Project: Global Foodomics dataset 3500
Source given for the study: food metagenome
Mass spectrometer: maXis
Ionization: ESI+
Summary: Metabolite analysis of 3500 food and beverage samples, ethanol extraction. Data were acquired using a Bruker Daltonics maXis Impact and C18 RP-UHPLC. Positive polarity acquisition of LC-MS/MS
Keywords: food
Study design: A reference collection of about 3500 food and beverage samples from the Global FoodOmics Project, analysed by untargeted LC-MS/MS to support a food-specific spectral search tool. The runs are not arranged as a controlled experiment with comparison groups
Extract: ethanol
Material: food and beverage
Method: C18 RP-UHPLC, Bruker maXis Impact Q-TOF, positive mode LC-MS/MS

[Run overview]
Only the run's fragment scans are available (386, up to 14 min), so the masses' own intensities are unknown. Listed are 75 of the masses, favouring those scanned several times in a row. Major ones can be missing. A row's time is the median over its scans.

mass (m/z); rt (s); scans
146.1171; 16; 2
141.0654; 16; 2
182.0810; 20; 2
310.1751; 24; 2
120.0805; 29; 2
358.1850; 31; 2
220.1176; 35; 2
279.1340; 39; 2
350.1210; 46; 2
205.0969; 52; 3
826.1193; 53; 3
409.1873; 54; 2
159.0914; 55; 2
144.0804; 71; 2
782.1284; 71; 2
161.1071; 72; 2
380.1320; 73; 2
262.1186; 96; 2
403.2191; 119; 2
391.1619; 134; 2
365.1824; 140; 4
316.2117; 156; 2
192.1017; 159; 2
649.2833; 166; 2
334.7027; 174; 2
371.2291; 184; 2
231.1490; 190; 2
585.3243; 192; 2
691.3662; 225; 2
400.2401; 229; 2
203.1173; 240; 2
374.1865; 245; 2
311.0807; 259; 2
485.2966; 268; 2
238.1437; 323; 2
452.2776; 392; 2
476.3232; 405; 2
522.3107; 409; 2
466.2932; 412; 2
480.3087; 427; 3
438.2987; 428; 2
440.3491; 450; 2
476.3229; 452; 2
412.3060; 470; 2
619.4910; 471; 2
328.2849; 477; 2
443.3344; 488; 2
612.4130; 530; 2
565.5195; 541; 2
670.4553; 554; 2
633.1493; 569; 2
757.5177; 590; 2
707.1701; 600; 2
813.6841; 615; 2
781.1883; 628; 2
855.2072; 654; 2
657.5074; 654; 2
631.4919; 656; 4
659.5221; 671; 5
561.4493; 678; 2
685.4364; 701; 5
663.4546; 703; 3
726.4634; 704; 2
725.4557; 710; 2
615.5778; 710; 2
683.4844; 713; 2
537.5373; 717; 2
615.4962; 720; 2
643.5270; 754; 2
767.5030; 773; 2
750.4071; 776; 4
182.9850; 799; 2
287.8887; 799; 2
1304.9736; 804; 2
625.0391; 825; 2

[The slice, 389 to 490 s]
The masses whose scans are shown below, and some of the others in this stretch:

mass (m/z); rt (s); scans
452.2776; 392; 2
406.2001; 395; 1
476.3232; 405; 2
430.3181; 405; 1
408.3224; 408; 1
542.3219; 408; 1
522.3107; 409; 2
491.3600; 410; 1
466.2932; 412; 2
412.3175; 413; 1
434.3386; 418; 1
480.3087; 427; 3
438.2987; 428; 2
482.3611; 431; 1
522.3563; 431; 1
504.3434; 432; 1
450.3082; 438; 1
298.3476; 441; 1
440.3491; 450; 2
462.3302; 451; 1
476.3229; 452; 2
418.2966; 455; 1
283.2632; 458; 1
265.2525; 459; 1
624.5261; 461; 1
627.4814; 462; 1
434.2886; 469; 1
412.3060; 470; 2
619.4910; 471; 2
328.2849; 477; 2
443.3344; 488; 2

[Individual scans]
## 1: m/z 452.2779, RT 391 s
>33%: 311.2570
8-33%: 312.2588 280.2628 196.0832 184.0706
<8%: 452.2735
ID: The ion is C21H43NO7P+. Confidence 0.99. Likely class: Glycerophospholipids.
Peak assignments:
280.2628 C18H34NO+
311.2570 C19H35O3+
452.2735 precursor

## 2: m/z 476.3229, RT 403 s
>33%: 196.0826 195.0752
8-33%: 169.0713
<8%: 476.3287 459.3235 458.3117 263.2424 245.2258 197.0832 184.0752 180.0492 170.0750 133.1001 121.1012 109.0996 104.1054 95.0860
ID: Unknown.

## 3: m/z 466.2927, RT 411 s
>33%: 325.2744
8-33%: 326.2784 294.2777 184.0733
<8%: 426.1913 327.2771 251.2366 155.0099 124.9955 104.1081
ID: The ion is C22H45NO7P+. Confidence 1.00. Likely class: Glycerophospholipids.
Peak assignments:
155.0099 C3H8O5P+
184.0733 C5H15NO4P+
294.2777 C19H36NO+
325.2744 C20H37O3+

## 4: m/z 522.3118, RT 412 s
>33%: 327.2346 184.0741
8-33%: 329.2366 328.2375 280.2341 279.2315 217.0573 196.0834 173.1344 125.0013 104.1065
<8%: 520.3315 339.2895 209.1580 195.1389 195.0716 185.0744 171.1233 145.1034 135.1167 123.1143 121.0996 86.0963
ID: Low-mass fragments fit 171.1233 C7H15N4O+, 135.1167 C10H15+, 104.1065 C5H14NO+, 86.0963 C5H12N+.

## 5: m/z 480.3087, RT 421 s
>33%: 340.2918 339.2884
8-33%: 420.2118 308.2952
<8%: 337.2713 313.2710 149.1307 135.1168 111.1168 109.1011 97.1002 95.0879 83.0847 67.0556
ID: Level 3: LPE 18:1 | C23H46NO7P | [M+H]+. The chain is known only by its carbons and double bonds.
Peak assignments:
83.0847 C6H11+
97.1002 C7H13+
109.1011 C8H13+
111.1168 C8H15+
135.1168 C10H15+
308.2952 C20H38NO+
337.2713 C21H37O3+
339.2884 C21H39O3+

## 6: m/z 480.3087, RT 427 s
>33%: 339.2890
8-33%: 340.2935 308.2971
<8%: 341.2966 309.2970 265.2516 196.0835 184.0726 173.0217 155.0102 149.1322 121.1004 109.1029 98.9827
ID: lysophosphatidylethanolamine; LPE 18:1; C23H46NO7P; [M+H]+. The chain is known only by its carbons and double bonds.
Peak assignments:
155.0102 C3H8O5P+
265.2516 C18H33O+
339.2890 C21H39O3+

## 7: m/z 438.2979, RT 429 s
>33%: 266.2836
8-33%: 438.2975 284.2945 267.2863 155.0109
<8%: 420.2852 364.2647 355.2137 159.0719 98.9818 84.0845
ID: [M+H]+ of LPE O-16:1, C21H44NO6P; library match, given at the level the spectrum supports. Double-bond position and branching are not determined. Belongs to ether lysophosphatidylethanolamine.
Peak assignments:
155.0109 C3H8O5P+
266.2836 C18H36N+
284.2945 C18H38NO+
420.2852 C21H43NO5P+
438.2975 precursor

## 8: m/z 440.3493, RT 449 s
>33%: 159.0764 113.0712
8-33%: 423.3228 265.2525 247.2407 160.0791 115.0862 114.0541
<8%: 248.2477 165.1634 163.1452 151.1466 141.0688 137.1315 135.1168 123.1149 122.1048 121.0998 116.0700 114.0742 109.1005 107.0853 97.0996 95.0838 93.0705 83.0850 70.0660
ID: C24H45N3O4, seen as [M+H]+: FA 18:1 amide of citrulline. Class: N-acyl amide.
Peak assignments:
83.0850 C6H11+
93.0705 C7H9+
107.0853 C8H11+
109.1005 C8H13+
113.0712 C5H9N2O+
114.0541 C5H8NO2+
115.0862 C5H11N2O+
116.0700 C5H10NO2+
135.1168 C10H15+
137.1315 C10H17+
141.0688 C11H9+
159.0764 C6H11N2O3+
165.1634 C12H21+
247.2407 C18H31+
265.2525 C18H33O+
423.3228 C24H43N2O4+

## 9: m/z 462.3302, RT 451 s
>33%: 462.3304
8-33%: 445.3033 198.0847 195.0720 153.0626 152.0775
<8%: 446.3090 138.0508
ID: Appears at about the same time as scan 8, and together they fit one molecule, C24H45N3O4, as [M+H]+ there and [M+Na]+ here. Likely the lipid FA 18:1 amide of citrulline (C24H45N3O4, [M+Na]+). Confidence 0.76.
Peak assignments:
153.0626 C5H10N2NaO2+
198.0847 C6H13N3NaO3+
445.3033 C24H42N2NaO4+
462.3304 precursor

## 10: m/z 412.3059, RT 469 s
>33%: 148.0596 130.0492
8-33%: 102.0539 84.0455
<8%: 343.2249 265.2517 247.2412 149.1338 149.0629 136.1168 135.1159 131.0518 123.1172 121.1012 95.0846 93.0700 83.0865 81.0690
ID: Tentatively the lipid FA 18:1 amide of glutamic acid (C23H41NO5, [M+H]+). Confidence 0.52.
Peak assignments:
95.0846 C7H11+
102.0539 C4H8NO2+
121.1012 C9H13+
130.0492 C5H8NO3+
148.0596 C5H10NO4+
265.2517 C18H33O+

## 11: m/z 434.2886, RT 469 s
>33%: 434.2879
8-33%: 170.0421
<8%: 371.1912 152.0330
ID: Comes out with scan 10, and together they fit one molecule, C23H41NO5, as [M+H]+ there and [M+Na]+ here. So this ion is probably C23H41NNaO5+.
Peak assignments:
152.0330 C7H6NO3+
170.0421 C5H9NNaO4+
434.2879 precursor

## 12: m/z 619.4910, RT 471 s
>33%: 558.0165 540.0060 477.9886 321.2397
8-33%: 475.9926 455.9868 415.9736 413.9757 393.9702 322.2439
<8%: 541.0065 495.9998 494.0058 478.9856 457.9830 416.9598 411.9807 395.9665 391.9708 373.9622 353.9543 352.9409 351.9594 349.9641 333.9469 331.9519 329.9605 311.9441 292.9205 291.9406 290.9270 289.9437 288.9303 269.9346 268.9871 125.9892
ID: The ion is C36H68NaO6+. Some main peaks are unassigned, so the spectrum may be mixed.

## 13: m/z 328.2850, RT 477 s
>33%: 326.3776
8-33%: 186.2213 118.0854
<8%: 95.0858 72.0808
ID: Likely formula C19H37NO3 ([M+H]+, ion C19H38NO3+). Some main peaks are unassigned, so the spectrum may be mixed.

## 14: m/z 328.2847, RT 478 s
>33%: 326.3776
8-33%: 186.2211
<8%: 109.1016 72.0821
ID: Likely formula C19H37NO3 ([M+H]+, ion C19H38NO3+). Some main peaks are unassigned, so the spectrum may be mixed.

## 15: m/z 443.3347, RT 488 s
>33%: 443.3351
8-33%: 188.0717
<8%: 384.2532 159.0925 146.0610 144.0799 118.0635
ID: Ion formula probably C23H48NaO6+. Another ion of the same compound would help confirm this.

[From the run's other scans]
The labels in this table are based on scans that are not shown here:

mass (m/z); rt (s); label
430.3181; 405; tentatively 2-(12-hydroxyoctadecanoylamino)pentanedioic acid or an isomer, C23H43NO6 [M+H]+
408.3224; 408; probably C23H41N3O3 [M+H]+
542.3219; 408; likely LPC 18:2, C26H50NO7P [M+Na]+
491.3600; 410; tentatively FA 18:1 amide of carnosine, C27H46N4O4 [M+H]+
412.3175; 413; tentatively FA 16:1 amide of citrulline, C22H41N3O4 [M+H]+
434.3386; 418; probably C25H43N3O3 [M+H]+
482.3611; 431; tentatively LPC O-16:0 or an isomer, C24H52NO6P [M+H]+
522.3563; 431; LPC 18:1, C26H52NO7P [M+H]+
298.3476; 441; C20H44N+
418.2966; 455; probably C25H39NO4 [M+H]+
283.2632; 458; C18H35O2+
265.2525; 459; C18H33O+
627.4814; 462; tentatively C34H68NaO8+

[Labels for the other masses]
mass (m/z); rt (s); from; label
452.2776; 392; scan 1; C21H43NO7P+
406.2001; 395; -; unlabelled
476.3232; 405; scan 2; unlabelled
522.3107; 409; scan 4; unlabelled
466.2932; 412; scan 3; C22H45NO7P+
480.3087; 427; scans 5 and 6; LPE 18:1, C23H46NO7P [M+H]+
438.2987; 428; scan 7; putatively LPE O-16:1, C21H44NO6P [M+H]+
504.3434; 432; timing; probably [M+Na]+ of the molecule that gives 482.3611 (tentatively LPC O-16:0 or an isomer)
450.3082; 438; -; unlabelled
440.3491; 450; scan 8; putatively FA 18:1 amide of citrulline, C24H45N3O4 [M+H]+
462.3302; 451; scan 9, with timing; probably [M+Na]+ of the molecule that gives 440.3491 (putatively FA 18:1 amide of citrulline)
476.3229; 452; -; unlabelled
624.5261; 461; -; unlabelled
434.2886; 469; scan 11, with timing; probably [M+Na]+ of the molecule that gives 412.3060 (tentatively FA 18:1 amide of glutamic acid)
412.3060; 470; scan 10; tentatively FA 18:1 amide of glutamic acid, C23H41NO5 [M+H]+
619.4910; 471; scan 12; probably C36H68NaO6+ (the spectrum may be mixed)
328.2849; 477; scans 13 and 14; probably C19H37NO3 [M+H]+ (the spectrum may be mixed)
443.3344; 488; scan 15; tentatively C23H48NaO6+

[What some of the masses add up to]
- At 431 s, 2 masses probably come from one molecule, tentatively LPC O-16:0 or an isomer (C24H52NO6P): 482.3611 [M+H]+ and 504.3434 [M+Na]+.
- At 450 s, 2 masses probably come from one molecule, putatively FA 18:1 amide of citrulline (C24H45N3O4): 440.3491 [M+H]+ and 462.3302 [M+Na]+.
- At 470 s, 2 masses probably come from one molecule, tentatively FA 18:1 amide of glutamic acid (C23H41NO5): 412.3060 [M+H]+ and 434.2886 [M+Na]+.